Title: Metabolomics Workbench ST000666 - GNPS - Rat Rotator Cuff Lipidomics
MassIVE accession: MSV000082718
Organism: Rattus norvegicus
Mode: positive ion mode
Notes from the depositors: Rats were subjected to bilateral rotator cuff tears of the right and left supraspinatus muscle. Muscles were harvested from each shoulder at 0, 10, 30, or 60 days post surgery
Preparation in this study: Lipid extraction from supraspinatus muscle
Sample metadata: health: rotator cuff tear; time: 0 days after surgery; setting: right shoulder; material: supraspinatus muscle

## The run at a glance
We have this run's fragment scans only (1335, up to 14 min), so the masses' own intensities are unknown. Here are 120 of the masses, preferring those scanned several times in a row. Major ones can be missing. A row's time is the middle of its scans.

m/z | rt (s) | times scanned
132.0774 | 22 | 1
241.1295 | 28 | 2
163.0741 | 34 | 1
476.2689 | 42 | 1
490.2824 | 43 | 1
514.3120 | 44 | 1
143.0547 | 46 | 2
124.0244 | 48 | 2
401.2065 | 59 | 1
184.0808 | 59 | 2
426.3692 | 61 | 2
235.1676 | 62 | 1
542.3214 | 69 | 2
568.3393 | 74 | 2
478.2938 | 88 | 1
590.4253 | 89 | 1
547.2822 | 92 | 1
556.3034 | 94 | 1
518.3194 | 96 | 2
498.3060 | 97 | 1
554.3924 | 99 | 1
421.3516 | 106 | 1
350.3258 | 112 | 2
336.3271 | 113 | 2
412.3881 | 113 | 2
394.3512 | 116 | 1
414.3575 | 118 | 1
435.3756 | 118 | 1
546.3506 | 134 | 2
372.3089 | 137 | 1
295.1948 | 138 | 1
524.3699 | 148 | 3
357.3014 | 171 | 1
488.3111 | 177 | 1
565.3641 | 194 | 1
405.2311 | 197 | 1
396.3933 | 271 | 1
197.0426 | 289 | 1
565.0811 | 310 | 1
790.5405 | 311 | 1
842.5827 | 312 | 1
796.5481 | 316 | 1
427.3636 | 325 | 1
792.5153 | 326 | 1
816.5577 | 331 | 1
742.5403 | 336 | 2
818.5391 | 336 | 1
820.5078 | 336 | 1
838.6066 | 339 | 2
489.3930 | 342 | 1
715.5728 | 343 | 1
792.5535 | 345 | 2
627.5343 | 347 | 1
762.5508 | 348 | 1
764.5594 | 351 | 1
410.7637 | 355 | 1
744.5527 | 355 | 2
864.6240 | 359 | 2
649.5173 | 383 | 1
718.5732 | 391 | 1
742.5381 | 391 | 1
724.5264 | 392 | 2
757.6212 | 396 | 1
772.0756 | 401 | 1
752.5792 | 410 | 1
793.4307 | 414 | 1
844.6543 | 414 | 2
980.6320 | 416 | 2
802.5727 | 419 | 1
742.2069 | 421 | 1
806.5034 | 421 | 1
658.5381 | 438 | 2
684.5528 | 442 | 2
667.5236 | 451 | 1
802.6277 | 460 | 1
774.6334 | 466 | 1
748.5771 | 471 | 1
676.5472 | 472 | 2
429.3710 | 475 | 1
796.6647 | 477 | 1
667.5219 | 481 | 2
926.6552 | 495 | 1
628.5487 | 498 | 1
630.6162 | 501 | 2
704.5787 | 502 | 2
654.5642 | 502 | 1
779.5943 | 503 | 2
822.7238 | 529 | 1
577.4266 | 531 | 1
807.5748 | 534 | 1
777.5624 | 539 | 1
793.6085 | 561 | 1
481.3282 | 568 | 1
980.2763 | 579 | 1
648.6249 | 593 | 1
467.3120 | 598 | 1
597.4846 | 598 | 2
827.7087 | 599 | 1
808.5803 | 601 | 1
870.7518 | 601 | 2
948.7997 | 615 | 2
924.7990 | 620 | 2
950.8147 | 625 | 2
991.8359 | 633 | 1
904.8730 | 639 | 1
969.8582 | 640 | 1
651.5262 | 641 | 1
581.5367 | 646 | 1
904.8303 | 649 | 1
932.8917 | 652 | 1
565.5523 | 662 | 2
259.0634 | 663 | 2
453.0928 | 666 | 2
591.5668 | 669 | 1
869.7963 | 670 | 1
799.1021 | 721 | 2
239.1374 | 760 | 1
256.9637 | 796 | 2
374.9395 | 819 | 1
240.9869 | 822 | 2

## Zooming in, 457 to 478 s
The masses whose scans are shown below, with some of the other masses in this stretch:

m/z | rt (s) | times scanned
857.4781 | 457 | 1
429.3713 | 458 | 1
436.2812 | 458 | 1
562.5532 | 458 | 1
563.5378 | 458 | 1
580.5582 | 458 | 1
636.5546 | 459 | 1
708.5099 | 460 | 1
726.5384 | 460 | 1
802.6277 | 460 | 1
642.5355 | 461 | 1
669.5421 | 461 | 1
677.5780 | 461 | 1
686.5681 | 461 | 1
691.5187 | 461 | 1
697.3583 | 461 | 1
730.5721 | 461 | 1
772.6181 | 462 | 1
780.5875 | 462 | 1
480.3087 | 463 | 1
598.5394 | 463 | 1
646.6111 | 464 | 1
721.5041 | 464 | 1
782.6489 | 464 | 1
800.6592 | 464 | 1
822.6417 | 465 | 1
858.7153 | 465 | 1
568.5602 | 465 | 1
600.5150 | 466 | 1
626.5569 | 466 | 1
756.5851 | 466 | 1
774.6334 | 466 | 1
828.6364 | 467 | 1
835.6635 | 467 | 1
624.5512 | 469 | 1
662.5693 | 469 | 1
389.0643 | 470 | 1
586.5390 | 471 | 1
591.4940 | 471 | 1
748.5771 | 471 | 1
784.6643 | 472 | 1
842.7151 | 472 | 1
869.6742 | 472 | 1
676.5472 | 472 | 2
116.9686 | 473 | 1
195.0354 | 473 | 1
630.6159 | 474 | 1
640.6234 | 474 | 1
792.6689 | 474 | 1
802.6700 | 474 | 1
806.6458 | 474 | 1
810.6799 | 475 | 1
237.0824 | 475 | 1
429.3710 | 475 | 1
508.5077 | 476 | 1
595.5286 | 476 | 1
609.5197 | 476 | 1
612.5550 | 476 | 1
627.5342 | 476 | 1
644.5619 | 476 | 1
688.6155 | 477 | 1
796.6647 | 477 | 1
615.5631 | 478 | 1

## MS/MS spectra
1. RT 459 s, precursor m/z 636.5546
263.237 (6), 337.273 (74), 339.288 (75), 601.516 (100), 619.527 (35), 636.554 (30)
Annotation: The fragments point to diacylglycerol: DG 18:1_18:2, C39H70O5, [M+NH4]+.
Peak formulas, by exact mass: 263.237 C18H31O+; 337.273 C21H37O3+; 339.288 C21H39O3+; 601.516 C39H69O4+; 619.527 C39H71O5+; 636.554 C39H74NO5+ precursor

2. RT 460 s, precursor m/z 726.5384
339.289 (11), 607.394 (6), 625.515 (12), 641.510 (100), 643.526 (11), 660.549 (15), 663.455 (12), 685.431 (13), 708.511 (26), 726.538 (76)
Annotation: Ranked ion formulas (unconfirmed): C39H78NNaO7P+, score 0.30; C41H77NO7P+, score 0.20. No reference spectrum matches.

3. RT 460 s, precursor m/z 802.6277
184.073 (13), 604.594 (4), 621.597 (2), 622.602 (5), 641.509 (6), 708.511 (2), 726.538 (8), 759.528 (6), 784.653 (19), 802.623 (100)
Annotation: Fragments are those of a phosphatidylcholine. Mass fits PC 37:1, C45H88NO8P, as [M+H]+.
Peak formulas, by exact mass: 184.073 C5H15NO4P+; 621.597 C44H77O+; 641.509 C34H74O8P+

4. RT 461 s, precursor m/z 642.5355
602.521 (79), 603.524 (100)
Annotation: Likely inorganic or metal-containing ion.

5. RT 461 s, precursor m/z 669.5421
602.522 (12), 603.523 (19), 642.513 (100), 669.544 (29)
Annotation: Tentative composition C43H73O5+. This scan alone may not settle the call. Much of the strong signal is not assigned to this ion.

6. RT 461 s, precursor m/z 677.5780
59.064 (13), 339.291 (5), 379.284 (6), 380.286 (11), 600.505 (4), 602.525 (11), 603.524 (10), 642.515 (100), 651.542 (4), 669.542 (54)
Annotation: Likely inorganic or metal-containing ion.

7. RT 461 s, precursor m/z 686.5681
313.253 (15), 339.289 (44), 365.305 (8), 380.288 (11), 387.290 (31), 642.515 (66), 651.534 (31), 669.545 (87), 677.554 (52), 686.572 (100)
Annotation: [M+NH4]+ of DG 18:1_22:5, C43H72O5 (rule-based lipid annotation). Chain lengths come from the fragments; sn-positions and double-bond positions are open.
Peak formulas, by exact mass: 313.253 C22H33O+; 339.289 C21H39O3+; 365.305 C23H41O3+; 387.290 C25H39O3+; 651.534 C43H71O4+; 669.545 C43H73O5+; 686.572 C43H76NO5+ precursor

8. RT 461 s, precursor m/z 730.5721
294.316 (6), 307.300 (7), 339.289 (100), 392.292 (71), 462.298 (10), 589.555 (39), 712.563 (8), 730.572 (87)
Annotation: Tentatively the lipid PE O-36:2 (C41H80NO7P, [M+H]+).
Peak formulas, by exact mass: 294.316 C20H40N+; 307.300 C21H39O+; 339.289 C21H39O3+; 392.292 C20H43NO4P+; 462.298 C23H45NO6P+; 589.555 C39H73O3+; 712.563 C41H79NO6P+; 730.572 C41H81NO7P+ precursor

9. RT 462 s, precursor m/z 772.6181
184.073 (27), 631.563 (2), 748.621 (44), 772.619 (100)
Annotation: Lipid: PC O-36:2 (C44H86NO7P, [M+H]+).
Peak formulas, by exact mass: 184.073 C5H15NO4P+; 631.563 C41H75O4+; 772.619 C44H87NO7P+ precursor

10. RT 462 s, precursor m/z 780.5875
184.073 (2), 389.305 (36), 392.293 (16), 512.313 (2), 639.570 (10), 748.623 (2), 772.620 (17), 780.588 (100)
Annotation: Composition C45H83NO7P+; not identified further.
Peak formulas, by exact mass: 184.073 C5H15NO4P+; 389.305 C25H41O3+; 392.293 C20H43NO4P+; 512.313 C27H47NO6P+; 639.570 C43H75O3+; 780.588 C45H83NO7P+ precursor

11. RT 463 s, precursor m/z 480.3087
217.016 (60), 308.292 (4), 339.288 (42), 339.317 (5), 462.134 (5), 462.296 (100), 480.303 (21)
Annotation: Lipid: LPE 18:1 (C23H46NO7P, [M+H]+).
Peak formulas, by exact mass: 462.296 C23H45NO6P+

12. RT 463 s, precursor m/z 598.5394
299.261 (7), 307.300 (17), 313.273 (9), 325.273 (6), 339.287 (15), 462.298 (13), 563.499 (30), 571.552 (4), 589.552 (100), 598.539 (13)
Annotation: Composition C36H72NO5+; not identified further. Much of the strong signal is not assigned to this ion.

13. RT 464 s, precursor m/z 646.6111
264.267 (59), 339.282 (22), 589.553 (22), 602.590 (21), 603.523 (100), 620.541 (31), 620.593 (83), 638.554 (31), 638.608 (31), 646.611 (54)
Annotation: Level 3: Cer 18:1;O2/24:2 | C42H79NO3 | [M+H]+.
Peak formulas, by exact mass: 589.553 C39H73O3+; 602.590 C40H76NO2+; 646.611 C42H80NO3+ precursor

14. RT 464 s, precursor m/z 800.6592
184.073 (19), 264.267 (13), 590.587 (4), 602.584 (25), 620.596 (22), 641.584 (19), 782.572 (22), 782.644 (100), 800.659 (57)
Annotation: Tentative composition C46H90NO9+. Another ion of the same compound would help confirm this.

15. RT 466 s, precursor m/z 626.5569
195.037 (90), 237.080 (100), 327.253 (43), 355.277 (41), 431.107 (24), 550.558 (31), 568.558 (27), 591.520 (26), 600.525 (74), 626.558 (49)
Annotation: Losses from the precursor: H2O + NH3 to 591.520. Formula: undetermined. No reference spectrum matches.

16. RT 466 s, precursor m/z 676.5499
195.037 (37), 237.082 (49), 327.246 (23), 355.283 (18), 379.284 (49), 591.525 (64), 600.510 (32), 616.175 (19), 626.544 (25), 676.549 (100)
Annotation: Tentative composition C41H74NO6+. This scan alone may not settle the call.

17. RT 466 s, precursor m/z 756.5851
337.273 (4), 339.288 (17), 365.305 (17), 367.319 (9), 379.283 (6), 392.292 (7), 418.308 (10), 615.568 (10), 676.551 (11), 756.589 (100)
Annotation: Composition C43H83NO7P+; not identified further.
Peak formulas, by exact mass: 337.273 C21H37O3+; 339.288 C21H39O3+; 365.305 C23H41O3+; 379.283 C23H39O4+; 392.292 C20H43NO4P+; 418.308 C22H45NO4P+; 615.568 C41H75O3+; 756.589 C43H83NO7P+ precursor

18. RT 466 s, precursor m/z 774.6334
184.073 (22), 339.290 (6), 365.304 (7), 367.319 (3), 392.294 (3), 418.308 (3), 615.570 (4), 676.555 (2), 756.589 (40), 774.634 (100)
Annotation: Level 3: PC O-36:1 | C44H88NO7P | [M+H]+.
Peak formulas, by exact mass: 184.073 C5H15NO4P+; 339.290 C21H39O3+; 365.304 C23H41O3+; 367.319 C23H43O3+; 418.308 C22H45NO4P+; 615.570 C41H75O3+; 774.634 C44H89NO7P+ precursor

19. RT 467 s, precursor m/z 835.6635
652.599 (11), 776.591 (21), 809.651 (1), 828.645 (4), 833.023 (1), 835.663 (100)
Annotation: [M+Na]+ of SM 42:2;O2, C47H93N2O6P.
Peak formulas, by exact mass: 776.591 C44H84NNaO6P+; 835.663 C47H93N2NaO6P+ precursor

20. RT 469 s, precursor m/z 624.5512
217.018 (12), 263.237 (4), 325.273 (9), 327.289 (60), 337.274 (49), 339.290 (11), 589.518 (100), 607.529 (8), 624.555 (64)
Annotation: Lipid: DG 17:0_18:2 (C38H70O5, [M+NH4]+).
Peak formulas, by exact mass: 263.237 C18H31O+; 325.273 C20H37O3+; 327.289 C20H39O3+; 337.274 C21H37O3+; 339.290 C21H39O3+; 589.518 C38H69O4+; 607.529 C38H71O5+; 624.555 C38H74NO5+ precursor

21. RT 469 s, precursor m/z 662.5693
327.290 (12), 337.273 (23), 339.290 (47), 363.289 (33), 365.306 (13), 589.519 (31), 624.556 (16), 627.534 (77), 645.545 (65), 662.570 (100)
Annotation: Composition C41H76NO5+; not identified further.
Peak formulas, by exact mass: 327.290 C20H39O3+; 337.273 C21H37O3+; 339.290 C21H39O3+; 363.289 C23H39O3+; 365.306 C23H41O3+; 589.519 C38H69O4+; 624.556 C38H74NO5+; 627.534 C41H71O4+; 645.545 C41H73O5+; 662.570 C41H76NO5+ precursor

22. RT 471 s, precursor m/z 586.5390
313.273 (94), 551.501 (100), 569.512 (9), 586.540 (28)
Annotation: [M+NH4]+ of DG 16:0_16:0, C35H68O5 (rule-based lipid annotation).
Peak formulas, by exact mass: 313.273 C19H37O3+; 551.501 C35H67O4+; 569.512 C35H69O5+; 586.540 C35H72NO5+ precursor

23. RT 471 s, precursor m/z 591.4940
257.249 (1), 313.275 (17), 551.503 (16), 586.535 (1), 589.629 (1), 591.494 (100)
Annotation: Elutes with scan 22, and together they fit one molecule, C35H68O5, as [M+NH4]+ there and [M+Na]+ here. That would make the ion C35H68NaO5+.
Peak formulas, by exact mass: 257.249 C16H33O2+; 313.275 C19H37O3+; 591.494 C35H68NaO5+ precursor

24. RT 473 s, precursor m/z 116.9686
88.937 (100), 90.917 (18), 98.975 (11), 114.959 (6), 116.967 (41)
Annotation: Likely inorganic or metal-containing ion.

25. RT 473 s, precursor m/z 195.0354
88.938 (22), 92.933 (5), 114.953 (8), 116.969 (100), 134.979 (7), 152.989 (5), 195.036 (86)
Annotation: Likely inorganic or metal-containing ion.

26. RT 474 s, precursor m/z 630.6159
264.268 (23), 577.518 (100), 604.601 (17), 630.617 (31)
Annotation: Tentative composition C42H80NO2+. Much of the strong signal is not assigned to this ion.

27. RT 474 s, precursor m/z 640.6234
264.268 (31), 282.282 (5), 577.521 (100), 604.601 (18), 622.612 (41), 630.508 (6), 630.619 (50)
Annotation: Likely formula C40H81NO4 ([M+H]+, ion C40H82NO4+).

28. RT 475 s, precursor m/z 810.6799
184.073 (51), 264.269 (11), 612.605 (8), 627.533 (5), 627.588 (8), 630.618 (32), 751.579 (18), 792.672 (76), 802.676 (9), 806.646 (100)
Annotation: Losses from the precursor: H2O to 792.672, C6H12O6 to 630.618. Formula: undetermined. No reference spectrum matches.

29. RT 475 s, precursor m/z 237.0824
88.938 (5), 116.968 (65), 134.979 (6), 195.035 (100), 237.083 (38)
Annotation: Likely inorganic or metal-containing ion.

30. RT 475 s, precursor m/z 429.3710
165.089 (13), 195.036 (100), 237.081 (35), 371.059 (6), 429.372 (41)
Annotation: Composition C29H49O2+; not identified further. This scan alone may not settle the call. Much of the strong signal is not assigned to this ion.

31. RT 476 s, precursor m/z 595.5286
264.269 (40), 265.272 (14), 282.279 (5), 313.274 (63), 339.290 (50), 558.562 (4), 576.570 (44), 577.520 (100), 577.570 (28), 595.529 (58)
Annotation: Tentative composition C37H71O5+.
Peak formulas, by exact mass: 313.274 C19H37O3+; 339.290 C21H39O3+; 577.520 C37H69O4+; 595.529 C37H71O5+ precursor

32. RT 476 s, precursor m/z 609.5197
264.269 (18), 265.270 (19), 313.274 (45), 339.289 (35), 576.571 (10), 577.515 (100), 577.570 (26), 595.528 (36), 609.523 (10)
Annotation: Tentative composition C41H69O3+. Another ion of the same compound would help confirm this. Much of the strong signal is not assigned to this ion.

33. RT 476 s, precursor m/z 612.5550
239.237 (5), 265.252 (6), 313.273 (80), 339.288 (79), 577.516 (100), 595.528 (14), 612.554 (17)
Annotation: DG 16:0_18:1, C37H70O5, [M+NH4]+; diacylglycerol by its class-specific fragments. Chain lengths come from the fragments; sn-positions and double-bond positions are open.
Peak formulas, by exact mass: 239.237 C16H31O+; 265.252 C18H33O+; 313.273 C19H37O3+; 339.288 C21H39O3+; 595.528 C37H71O5+; 612.554 C37H74NO5+ precursor

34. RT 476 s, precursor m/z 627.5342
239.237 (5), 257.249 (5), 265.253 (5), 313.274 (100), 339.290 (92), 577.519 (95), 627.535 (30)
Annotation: Tentative composition C41H71O4+.
Peak formulas, by exact mass: 239.237 C16H31O+; 257.249 C16H33O2+; 265.253 C18H33O+; 313.274 C19H37O3+; 339.290 C21H39O3+; 577.519 C37H69O4+; 627.535 C41H71O4+ precursor

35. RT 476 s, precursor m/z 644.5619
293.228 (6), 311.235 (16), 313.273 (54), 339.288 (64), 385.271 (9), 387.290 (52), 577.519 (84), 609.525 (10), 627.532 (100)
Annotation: Tentative composition C41H74NO4+.
Peak formulas, by exact mass: 293.228 C22H29+; 313.273 C19H37O3+; 339.288 C21H39O3+; 387.290 C25H39O3+; 577.519 C37H69O4+; 609.525 C41H69O3+; 627.532 C41H71O4+

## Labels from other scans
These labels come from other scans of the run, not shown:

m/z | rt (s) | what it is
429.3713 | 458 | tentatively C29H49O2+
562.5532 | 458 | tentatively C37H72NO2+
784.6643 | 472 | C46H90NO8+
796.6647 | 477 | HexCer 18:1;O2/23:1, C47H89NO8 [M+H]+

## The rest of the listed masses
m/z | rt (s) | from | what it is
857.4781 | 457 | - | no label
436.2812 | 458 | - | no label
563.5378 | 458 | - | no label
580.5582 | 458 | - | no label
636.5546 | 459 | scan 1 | DG 18:1_18:2, C39H70O5 [M+NH4]+
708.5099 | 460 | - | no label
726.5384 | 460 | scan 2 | no label
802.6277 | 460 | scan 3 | PC 37:1, C45H88NO8P [M+H]+
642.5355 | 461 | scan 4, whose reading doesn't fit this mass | no label
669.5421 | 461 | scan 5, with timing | probably [M+H]+ of the molecule that gives 686.5681 (DG 18:1_22:5)
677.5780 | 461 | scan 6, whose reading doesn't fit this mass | no label
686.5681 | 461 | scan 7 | DG 18:1_22:5, C43H72O5 [M+NH4]+
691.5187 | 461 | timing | probably [M+Na]+ of the molecule that gives 686.5681 (DG 18:1_22:5)
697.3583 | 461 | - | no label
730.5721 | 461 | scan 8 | tentatively PE O-36:2, C41H80NO7P [M+H]+
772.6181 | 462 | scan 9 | PC O-36:2, C44H86NO7P [M+H]+
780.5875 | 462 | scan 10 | C45H83NO7P+
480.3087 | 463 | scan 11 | LPE 18:1, C23H46NO7P [M+H]+
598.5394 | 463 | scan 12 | probably C36H72NO5+ (the spectrum may be mixed)
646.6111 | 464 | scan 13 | Cer 18:1;O2/24:2, C42H79NO3 [M+H]+
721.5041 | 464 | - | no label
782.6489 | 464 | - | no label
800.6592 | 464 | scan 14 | tentatively C46H90NO9+
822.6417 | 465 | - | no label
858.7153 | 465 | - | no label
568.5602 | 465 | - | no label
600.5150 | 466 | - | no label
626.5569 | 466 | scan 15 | no label
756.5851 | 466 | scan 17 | C43H83NO7P+
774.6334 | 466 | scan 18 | PC O-36:1, C44H88NO7P [M+H]+
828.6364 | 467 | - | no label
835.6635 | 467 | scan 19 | SM 42:2;O2, C47H93N2O6P [M+Na]+
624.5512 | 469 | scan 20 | DG 17:0_18:2, C38H70O5 [M+NH4]+
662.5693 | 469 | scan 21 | C41H76NO5+
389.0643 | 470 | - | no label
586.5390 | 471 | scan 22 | DG 16:0_16:0, C35H68O5 [M+NH4]+
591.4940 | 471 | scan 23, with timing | probably [M+Na]+ of the molecule that gives 586.5390 (DG 16:0_16:0)
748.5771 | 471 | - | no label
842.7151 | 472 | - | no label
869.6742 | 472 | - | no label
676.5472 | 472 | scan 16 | tentatively C41H74NO6+
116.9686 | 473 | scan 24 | probably an inorganic or metal-containing ion
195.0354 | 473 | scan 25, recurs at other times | probably an inorganic or metal-containing ion (perhaps background, or a peak's tail)
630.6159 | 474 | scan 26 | tentatively C42H80NO2+ (the spectrum may be mixed)
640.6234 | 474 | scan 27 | probably C40H81NO4 [M+H]+
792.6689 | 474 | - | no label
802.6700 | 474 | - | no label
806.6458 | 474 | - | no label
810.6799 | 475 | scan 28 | no label
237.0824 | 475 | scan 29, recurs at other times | probably an inorganic or metal-containing ion (perhaps background, or a peak's tail)
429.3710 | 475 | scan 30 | probably C29H49O2+ (the spectrum may be mixed)
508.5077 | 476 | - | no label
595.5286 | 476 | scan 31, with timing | probably [M+H]+ of the molecule that gives 612.5550 (DG 16:0_18:1)
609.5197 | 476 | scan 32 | tentatively C41H69O3+ (the spectrum may be mixed)
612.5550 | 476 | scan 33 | DG 16:0_18:1, C37H70O5 [M+NH4]+
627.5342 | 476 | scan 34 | tentatively C41H71O4+
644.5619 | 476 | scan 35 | tentatively C41H74NO4+
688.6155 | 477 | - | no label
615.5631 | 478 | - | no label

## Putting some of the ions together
- At 461 s, 3 masses probably come from one molecule, DG 18:1_22:5 (C43H72O5): 686.5681 [M+NH4]+, 669.5421 [M+H]+ and 691.5187 [M+Na]+.
- At 471 s, 2 masses probably come from one molecule, DG 16:0_16:0 (C35H68O5): 586.5390 [M+NH4]+ and 591.4940 [M+Na]+.
- At 476 s, 2 masses probably come from one molecule, DG 16:0_18:1 (C37H70O5): 612.5550 [M+NH4]+ and 595.5286 [M+H]+.